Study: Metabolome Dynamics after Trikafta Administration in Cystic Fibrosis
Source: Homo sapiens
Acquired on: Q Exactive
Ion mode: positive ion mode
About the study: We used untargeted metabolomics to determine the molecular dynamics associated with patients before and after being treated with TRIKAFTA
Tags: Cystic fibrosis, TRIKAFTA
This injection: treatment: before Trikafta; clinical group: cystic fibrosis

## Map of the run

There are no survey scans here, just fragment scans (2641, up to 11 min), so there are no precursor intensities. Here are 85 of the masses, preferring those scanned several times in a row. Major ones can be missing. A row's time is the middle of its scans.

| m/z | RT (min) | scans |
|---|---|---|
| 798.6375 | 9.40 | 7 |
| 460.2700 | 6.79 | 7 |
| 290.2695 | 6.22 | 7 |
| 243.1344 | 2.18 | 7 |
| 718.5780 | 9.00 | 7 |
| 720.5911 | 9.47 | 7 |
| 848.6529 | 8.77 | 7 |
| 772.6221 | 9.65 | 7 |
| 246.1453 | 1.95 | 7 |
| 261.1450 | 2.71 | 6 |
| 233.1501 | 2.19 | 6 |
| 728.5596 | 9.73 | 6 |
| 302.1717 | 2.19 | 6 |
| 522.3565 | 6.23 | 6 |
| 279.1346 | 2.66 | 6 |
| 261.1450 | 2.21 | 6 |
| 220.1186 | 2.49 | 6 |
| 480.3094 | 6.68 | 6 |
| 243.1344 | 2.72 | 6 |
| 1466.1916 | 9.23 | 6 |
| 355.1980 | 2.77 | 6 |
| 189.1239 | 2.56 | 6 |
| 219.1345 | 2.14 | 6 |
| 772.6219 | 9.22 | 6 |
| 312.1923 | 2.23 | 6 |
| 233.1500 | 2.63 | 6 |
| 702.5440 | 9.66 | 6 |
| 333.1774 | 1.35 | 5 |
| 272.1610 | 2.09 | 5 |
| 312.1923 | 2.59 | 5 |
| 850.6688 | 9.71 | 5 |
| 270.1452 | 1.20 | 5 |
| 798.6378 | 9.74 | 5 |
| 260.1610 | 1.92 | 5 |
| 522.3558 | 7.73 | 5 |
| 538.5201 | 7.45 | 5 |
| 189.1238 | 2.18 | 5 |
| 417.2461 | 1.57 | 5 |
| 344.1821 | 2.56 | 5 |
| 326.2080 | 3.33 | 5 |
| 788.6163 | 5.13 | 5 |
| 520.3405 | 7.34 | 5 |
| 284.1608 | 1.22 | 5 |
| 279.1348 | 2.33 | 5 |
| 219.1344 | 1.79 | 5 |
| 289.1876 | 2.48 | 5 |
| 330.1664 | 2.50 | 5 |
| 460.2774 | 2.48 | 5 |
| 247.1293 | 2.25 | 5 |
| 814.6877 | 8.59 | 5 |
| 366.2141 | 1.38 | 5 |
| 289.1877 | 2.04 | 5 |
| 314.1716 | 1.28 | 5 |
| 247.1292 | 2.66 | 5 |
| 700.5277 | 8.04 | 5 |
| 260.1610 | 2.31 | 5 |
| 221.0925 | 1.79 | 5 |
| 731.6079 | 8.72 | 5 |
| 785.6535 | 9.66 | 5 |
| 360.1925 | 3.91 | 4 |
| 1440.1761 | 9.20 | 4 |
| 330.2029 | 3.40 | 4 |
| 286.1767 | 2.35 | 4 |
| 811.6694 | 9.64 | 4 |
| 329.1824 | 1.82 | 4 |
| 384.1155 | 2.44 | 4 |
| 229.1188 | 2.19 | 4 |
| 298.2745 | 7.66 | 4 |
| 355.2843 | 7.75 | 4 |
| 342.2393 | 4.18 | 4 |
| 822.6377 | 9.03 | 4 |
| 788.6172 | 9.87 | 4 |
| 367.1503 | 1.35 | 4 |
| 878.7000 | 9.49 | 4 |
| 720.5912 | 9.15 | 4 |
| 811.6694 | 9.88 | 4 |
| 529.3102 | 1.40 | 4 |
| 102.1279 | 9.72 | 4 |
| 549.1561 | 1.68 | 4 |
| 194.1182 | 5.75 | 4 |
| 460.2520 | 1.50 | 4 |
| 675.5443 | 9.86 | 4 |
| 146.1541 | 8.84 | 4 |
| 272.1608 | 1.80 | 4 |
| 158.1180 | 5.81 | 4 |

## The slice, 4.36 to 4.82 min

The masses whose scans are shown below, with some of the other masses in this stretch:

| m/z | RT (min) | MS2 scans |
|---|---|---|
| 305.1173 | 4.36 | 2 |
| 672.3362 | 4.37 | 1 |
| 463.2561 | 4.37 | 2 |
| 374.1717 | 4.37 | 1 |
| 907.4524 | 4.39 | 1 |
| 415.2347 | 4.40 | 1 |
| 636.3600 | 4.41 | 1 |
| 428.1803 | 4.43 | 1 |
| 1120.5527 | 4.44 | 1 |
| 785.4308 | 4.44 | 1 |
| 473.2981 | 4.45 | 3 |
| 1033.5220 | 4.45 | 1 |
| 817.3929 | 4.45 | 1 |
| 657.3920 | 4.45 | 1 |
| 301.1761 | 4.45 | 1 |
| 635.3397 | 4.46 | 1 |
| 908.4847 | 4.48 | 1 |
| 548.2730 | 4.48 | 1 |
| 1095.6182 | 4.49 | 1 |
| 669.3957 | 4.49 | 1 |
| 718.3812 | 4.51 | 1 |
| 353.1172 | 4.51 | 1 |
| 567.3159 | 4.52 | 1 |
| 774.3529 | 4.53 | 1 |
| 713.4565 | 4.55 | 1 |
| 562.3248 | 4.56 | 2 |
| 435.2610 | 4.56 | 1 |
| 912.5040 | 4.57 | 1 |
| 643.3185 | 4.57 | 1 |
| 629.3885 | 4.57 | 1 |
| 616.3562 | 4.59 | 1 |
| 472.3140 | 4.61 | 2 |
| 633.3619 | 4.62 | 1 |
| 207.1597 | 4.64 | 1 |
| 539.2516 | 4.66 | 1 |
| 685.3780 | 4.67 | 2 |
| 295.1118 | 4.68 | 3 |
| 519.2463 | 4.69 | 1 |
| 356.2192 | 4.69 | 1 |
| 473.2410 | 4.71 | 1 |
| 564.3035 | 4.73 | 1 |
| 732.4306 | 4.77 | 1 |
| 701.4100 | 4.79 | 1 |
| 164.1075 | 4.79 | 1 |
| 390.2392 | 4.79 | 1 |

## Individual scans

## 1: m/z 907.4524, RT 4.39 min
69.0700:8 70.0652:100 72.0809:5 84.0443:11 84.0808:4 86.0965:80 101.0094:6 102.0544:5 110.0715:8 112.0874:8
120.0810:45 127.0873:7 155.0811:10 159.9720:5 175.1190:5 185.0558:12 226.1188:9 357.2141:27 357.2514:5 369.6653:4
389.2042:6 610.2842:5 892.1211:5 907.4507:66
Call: Ion formula probably C40H63N10O14+. This scan alone may not settle the call. (p = 0.73).
Annotated peaks: 69.0700 C5H9+; 70.0652 C4H8N+; 72.0809 C4H10N+; 84.0443 C4H6NO+; 86.0965 C5H12N+; 102.0544 C4H8NO2+; 110.0715 C5H8N3+; 112.0874 C5H10N3+; 120.0810 C8H10N+; 127.0873 C6H11N2O+; 155.0811 C7H11N2O2+; 175.1190 C6H15N4O2+; 185.0558 C7H9N2O4+; 226.1188 C10H16N3O3+; 907.4507 precursor

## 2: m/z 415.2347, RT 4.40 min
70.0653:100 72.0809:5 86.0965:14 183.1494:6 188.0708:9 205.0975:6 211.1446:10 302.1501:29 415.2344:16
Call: Ion C22H31N4O4+, likely [M+H]+ of C22H30N4O4; structure open. (p = 1.00).
Annotated peaks: 70.0653 C4H8N+; 72.0809 C4H10N+; 86.0965 C5H12N+; 183.1494 C10H19N2O+; 188.0708 C11H10NO2+; 205.0975 C11H13N2O2+; 211.1446 C11H19N2O2+; 302.1501 C16H20N3O3+; 415.2344 precursor
Structure candidates for C22H30N4O4 [M+H]+, most likely first: 0.17 CC(C)CC(N)C(=O)N1CCCC1C(=O)NC(Cc1c[nH]c2ccccc12)C(=O)O; 0.06 CCC(C)C(N)C(=O)N1CCCC1C(=O)NC(Cc1c[nH]c2ccccc12)C(=O)O; 0.77 not listed

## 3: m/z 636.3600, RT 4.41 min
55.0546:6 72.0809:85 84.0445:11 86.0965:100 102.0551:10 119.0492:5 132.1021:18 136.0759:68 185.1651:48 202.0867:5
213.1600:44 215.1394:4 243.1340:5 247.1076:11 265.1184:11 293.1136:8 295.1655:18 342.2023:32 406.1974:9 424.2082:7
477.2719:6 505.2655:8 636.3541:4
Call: Ion C31H50N5O9+, likely [M+H]+ of C31H49N5O9; structure open. (p = 0.80).
Annotated peaks: 55.0546 C4H7+; 72.0809 C4H10N+; 84.0445 C4H6NO+; 86.0965 C5H12N+; 102.0551 C4H8NO2+; 119.0492 C8H7O+; 132.1021 C6H14NO2+; 136.0759 C8H10NO+; 185.1651 C10H21N2O+; 202.0867 C12H12NO2+; 213.1600 C11H21N2O2+; 215.1394 C10H19N2O3+; 243.1340 C11H19N2O4+; 247.1076 C13H15N2O3+; 265.1184 C13H17N2O4+; 293.1136 C14H17N2O5+; 295.1655 C15H23N2O4+; 342.2023 C16H28N3O5+; 406.1974 C20H28N3O6+; 424.2082 C20H30N3O7+; 477.2719 C24H37N4O6+; 505.2655 C25H37N4O7+; 636.3541 precursor

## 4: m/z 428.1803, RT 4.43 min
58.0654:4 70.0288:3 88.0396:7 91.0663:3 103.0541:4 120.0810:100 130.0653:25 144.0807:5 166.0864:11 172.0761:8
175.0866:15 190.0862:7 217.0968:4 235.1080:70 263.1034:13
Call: Likely Asp-Phe-Phe, NC(CC(=O)O)C(=O)NC(Cc1ccccc1)C(=O)NC(Cc1ccccc1)C(=O)O or a close isomer (C22H25N3O6, [M+H]+). (p = 0.74).
Annotated peaks: 88.0396 C3H6NO2+; 120.0810 C8H10N+; 130.0653 C9H8N+; 144.0807 C10H10N+; 166.0864 C9H12NO2+; 172.0761 C11H10NO+; 175.0866 C10H11N2O+; 190.0862 C11H12NO2+; 217.0968 C12H13N2O2+; 235.1080 C12H15N2O3+; 263.1034 C13H15N2O4+

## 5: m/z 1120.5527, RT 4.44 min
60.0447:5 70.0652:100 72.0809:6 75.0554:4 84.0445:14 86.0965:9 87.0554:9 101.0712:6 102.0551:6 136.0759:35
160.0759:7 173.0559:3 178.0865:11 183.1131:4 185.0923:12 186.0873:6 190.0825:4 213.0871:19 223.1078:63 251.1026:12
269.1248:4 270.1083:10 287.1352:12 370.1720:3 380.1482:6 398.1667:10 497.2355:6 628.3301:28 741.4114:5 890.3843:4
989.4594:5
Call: Low-mass fragments fit 136.0759 C8H10NO+, 102.0551 C4H8NO2+, 101.0712 C4H9N2O+, 87.0554 C3H7N2O+, 86.0965 C5H12N+, 84.0445 C4H6NO+, 72.0809 C4H10N+, 70.0652 C4H8N+, 60.0447 C2H6NO+. Often a marker: 136.0759 (tyrosine immonium), 70.0652 (proline immonium); isomers are possible.

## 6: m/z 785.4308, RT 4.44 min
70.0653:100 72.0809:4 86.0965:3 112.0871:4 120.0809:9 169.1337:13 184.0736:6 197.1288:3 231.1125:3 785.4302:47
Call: Low-mass fragments fit 169.1337 C9H17N2O+, 120.0809 C8H10N+, 70.0653 C4H8N+. Often a marker: 70.0653 (proline immonium); isomers are possible.

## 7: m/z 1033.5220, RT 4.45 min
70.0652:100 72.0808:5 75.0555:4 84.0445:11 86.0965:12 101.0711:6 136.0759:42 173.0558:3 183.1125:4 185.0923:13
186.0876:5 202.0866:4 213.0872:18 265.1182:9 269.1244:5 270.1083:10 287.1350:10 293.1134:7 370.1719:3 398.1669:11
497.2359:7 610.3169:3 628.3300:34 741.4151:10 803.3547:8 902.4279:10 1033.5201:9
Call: Ion C47H73N10O16+, likely [M+H]+ of C47H72N10O16; structure open. (p = 0.88).
Annotated peaks: 70.0652 C4H8N+; 72.0808 C4H10N+; 75.0555 C2H7N2O+; 84.0445 C4H6NO+; 86.0965 C5H12N+; 101.0711 C4H9N2O+; 136.0759 C8H10NO+; 183.1125 C9H15N2O2+; 185.0923 C8H13N2O3+; 186.0876 C7H12N3O3+; 213.0872 C9H13N2O4+; 265.1182 C13H17N2O4+; 270.1083 C11H16N3O5+; 293.1134 C14H17N2O5+; 1033.5201 precursor

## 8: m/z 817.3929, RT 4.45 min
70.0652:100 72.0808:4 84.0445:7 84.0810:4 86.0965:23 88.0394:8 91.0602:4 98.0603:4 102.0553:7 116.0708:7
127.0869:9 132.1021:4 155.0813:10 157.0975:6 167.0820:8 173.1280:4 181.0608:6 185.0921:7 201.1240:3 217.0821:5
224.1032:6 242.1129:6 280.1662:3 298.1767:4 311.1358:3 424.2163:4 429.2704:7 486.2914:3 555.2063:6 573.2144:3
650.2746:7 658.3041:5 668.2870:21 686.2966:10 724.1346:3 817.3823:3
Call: Ion formula probably C34H57N8O15+. (p = 0.51).
Annotated peaks: 70.0652 C4H8N+; 84.0445 C4H6NO+; 86.0965 C5H12N+; 88.0394 C3H6NO2+; 98.0603 C5H8NO+; 102.0553 C4H8NO2+; 116.0708 C5H10NO2+; 127.0869 C6H11N2O+; 132.1021 C6H14NO2+; 155.0813 C7H11N2O2+; 157.0975 C7H13N2O2+; 167.0820 C8H11N2O2+; 181.0608 C8H9N2O3+; 185.0921 C8H13N2O3+; 217.0821 C8H13N2O5+; 224.1032 C10H14N3O3+; 650.2746 C27H44N3O15+; 658.3041 C27H44N7O12+

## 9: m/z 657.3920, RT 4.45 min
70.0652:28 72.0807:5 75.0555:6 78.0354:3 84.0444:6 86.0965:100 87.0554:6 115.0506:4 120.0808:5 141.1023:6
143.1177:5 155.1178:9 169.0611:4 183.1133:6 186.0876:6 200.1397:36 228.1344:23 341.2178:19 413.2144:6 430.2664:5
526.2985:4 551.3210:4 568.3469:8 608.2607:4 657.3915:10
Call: Ion formula probably C29H53N8O9+. (p = 0.64).
Annotated peaks: 70.0652 C4H8N+; 72.0807 C4H10N+; 75.0555 C2H7N2O+; 84.0444 C4H6NO+; 86.0965 C5H12N+; 87.0554 C3H7N2O+; 120.0808 C8H10N+; 141.1023 C7H13N2O+; 143.1177 C7H15N2O+; 155.1178 C8H15N2O+; 169.0611 C7H9N2O3+; 183.1133 C9H15N2O2+; 186.0876 C7H12N3O3+; 200.1397 C9H18N3O2+; 228.1344 C10H18N3O3+; 413.2144 C17H29N6O6+; 430.2664 C19H36N5O6+; 568.3469 C26H46N7O7+ (C3H7NO2 lost); 657.3915 precursor

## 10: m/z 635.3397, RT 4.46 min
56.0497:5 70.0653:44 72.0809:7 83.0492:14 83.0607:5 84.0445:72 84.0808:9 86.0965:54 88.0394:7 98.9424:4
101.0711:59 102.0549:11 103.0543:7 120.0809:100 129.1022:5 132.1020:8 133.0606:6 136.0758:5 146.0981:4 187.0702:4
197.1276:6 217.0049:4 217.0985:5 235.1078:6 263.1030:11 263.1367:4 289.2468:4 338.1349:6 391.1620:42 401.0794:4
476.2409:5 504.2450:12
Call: Ion formula probably C30H47N6O9+. (p = 0.69).
Annotated peaks: 56.0497 C3H6N+; 70.0653 C4H8N+; 72.0809 C4H10N+; 83.0492 C5H7O+; 83.0607 C4H7N2+; 84.0445 C4H6NO+; 84.0808 C5H10N+; 86.0965 C5H12N+; 88.0394 C3H6NO2+; 101.0711 C4H9N2O+; 102.0549 C4H8NO2+; 103.0543 C8H7+; 120.0809 C8H10N+; 129.1022 C6H13N2O+; 132.1020 C6H14NO2+; 133.0606 C4H9N2O3+; 136.0758 C8H10NO+; 235.1078 C12H15N2O3+; 263.1030 C13H15N2O4+; 338.1349 C15H20N3O6+; 391.1620 C18H23N4O6+; 476.2409 C24H34N3O7+; 504.2450 C24H34N5O7+

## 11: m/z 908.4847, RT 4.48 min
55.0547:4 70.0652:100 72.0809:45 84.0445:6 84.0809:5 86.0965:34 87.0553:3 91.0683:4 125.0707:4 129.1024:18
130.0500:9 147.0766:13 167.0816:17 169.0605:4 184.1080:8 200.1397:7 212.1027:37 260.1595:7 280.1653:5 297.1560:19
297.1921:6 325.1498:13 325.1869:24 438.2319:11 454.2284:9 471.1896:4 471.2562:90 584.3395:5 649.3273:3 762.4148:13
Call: Low-mass fragments fit 167.0816 C8H11N2O2+, 147.0766 C5H11N2O3+, 130.0500 C5H8NO3+, 129.1024 C6H13N2O+, 86.0965 C5H12N+, 84.0809 C5H10N+, 84.0445 C4H6NO+, 72.0809 C4H10N+, 70.0652 C4H8N+. Often a marker: 86.0965 (leucine or isoleucine immonium), 70.0652 (proline immonium); isomers are possible.

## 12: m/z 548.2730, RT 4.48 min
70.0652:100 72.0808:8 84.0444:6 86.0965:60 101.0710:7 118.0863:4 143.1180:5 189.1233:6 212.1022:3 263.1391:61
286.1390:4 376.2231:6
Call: Ion formula probably C26H38N5O8+. This ion alone may not settle the call. (p = 0.74).
Annotated peaks: 70.0652 C4H8N+; 72.0808 C4H10N+; 84.0444 C4H6NO+; 86.0965 C5H12N+; 101.0710 C4H9N2O+; 118.0863 C5H12NO2+; 143.1180 C7H15N2O+; 189.1233 C8H17N2O3+; 263.1391 C14H19N2O3+; 376.2231 C20H30N3O4+

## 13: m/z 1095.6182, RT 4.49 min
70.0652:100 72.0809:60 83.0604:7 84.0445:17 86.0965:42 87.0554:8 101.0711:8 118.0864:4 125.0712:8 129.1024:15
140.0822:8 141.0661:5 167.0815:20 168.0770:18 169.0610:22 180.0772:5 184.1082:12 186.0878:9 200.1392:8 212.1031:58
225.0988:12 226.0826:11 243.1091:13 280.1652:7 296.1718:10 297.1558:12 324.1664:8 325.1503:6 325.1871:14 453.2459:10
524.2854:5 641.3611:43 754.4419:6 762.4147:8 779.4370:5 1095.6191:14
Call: Ion formula probably C48H83N14O15+. (p = 0.69).
Annotated peaks: 70.0652 C4H8N+; 72.0809 C4H10N+; 83.0604 C4H7N2+; 84.0445 C4H6NO+; 86.0965 C5H12N+; 87.0554 C3H7N2O+; 101.0711 C4H9N2O+; 118.0864 C5H12NO2+; 125.0712 C6H9N2O+; 129.1024 C6H13N2O+; 140.0822 C6H10N3O+; 141.0661 C6H9N2O2+; 167.0815 C8H11N2O2+; 168.0770 C7H10N3O2+; 169.0610 C7H9N2O3+; 180.0772 C8H10N3O2+; 184.1082 C8H14N3O2+; 186.0878 C7H12N3O3+; 200.1392 C9H18N3O2+; 212.1031 C9H14N3O3+; 225.0988 C9H13N4O3+; 226.0826 C9H12N3O4+; 243.1091 C9H15N4O4+; 280.1652 C14H22N3O3+; 1095.6191 precursor

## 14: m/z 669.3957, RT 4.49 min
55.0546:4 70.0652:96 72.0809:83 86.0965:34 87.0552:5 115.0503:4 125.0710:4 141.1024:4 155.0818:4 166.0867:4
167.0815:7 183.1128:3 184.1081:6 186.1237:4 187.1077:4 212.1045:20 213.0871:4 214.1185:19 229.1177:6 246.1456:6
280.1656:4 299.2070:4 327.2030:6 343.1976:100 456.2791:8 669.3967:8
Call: Ion C30H53N8O9+, likely [M+H]+ of C30H52N8O9; structure open. (p = 0.80).
Annotated peaks: 55.0546 C4H7+; 70.0652 C4H8N+; 72.0809 C4H10N+; 86.0965 C5H12N+; 87.0552 C3H7N2O+; 115.0503 C4H7N2O2+; 141.1024 C7H13N2O+; 166.0867 C9H12NO2+; 167.0815 C8H11N2O2+; 184.1081 C8H14N3O2+; 212.1045 C11H16O4+•; 213.0871 C9H13N2O4+; 214.1185 C9H16N3O3+; 229.1177 C10H17N2O4+; 280.1656 C14H22N3O3+; 456.2791 C16H38N7O8+; 669.3967 precursor

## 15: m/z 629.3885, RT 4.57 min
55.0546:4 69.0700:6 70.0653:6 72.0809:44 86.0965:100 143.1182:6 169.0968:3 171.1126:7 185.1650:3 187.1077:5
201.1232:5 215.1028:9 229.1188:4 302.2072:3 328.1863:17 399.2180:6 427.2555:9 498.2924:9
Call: Ion C29H53N6O9+, likely [M+H]+ of C29H52N6O9; structure open. (p = 0.87).
Annotated peaks: 69.0700 C5H9+; 70.0653 C4H8N+; 72.0809 C4H10N+; 86.0965 C5H12N+; 143.1182 C7H15N2O+; 171.1126 C8H15N2O2+; 187.1077 C8H15N2O3+; 201.1232 C9H17N2O3+; 215.1028 C9H15N2O4+; 328.1863 C15H26N3O5+; 427.2555 C20H35N4O6+; 498.2924 C23H40N5O7+

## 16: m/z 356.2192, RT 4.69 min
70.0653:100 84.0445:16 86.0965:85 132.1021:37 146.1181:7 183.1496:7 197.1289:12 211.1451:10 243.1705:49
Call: Ion C17H30N3O5+, likely [M+H]+ of C17H29N3O5; structure open. (p = 0.79).
Annotated peaks: 70.0653 C4H8N+; 84.0445 C4H6NO+; 86.0965 C5H12N+; 132.1021 C6H14NO2+; 146.1181 C7H16NO2+; 183.1496 C10H19N2O+; 197.1289 C10H17N2O2+; 211.1451 C11H19N2O2+; 243.1705 C12H23N2O3+

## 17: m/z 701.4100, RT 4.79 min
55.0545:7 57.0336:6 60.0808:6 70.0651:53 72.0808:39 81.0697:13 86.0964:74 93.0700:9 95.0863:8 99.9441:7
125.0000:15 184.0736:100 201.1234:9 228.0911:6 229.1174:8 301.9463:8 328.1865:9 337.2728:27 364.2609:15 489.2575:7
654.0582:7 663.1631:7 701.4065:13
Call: Low-mass fragments fit 95.0863 C7H11+, 93.0700 C7H9+, 86.0964 C5H12N+, 81.0697 C6H9+, 72.0808 C4H10N+, 70.0651 C4H8N+, 60.0808 C3H10N+, 57.0336 C3H5O+, 55.0545 C4H7+. Often a marker: 70.0651 (proline immonium); isomers are possible.

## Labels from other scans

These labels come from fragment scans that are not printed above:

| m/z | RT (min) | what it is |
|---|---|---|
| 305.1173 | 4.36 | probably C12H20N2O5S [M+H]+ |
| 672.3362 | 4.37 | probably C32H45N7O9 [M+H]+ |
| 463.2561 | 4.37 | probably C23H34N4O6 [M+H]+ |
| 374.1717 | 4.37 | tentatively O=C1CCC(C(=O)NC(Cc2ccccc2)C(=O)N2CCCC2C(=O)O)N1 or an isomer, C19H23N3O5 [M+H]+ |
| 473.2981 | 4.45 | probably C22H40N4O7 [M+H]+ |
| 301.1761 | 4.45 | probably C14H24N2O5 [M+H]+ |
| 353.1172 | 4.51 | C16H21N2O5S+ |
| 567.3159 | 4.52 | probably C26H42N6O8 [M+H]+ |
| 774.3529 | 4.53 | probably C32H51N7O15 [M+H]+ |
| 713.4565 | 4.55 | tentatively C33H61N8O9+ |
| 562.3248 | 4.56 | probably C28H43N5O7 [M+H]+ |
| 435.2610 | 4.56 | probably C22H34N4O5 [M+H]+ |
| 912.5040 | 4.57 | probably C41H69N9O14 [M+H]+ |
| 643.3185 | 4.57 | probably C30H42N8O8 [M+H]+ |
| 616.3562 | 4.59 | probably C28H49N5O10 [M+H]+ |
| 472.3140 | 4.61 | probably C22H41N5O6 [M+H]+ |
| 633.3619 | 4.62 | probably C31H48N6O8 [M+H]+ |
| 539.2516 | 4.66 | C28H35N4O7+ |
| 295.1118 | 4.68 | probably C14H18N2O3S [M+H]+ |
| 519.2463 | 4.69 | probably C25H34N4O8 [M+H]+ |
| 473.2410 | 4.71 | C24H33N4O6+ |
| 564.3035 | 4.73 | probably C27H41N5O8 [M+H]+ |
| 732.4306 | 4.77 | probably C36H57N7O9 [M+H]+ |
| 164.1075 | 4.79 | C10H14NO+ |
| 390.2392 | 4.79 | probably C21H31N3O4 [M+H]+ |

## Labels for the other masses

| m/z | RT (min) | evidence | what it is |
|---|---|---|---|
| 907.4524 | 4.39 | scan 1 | tentatively C40H63N10O14+ |
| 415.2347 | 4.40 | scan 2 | probably C22H30N4O4 [M+H]+ |
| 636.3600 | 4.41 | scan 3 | probably C31H49N5O9 [M+H]+ |
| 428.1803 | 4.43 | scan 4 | likely Asp-Phe-Phe or an isomer, C22H25N3O6 [M+H]+ |
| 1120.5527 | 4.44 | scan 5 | not assigned |
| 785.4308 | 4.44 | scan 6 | not assigned |
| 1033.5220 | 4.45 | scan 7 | probably C47H72N10O16 [M+H]+ |
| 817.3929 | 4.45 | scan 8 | tentatively C34H57N8O15+ |
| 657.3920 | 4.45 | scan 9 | tentatively C29H53N8O9+ |
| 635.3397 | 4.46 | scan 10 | tentatively C30H47N6O9+ |
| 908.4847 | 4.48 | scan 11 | not assigned |
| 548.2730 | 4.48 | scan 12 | tentatively C26H38N5O8+ |
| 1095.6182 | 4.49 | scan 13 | tentatively C48H83N14O15+ |
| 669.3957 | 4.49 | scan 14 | probably C30H52N8O9 [M+H]+ |
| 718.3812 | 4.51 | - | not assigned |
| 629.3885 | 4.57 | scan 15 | probably C29H52N6O9 [M+H]+ |
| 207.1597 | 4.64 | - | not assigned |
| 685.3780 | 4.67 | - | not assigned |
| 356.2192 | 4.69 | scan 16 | probably C17H29N3O5 [M+H]+ |
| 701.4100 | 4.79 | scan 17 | not assigned |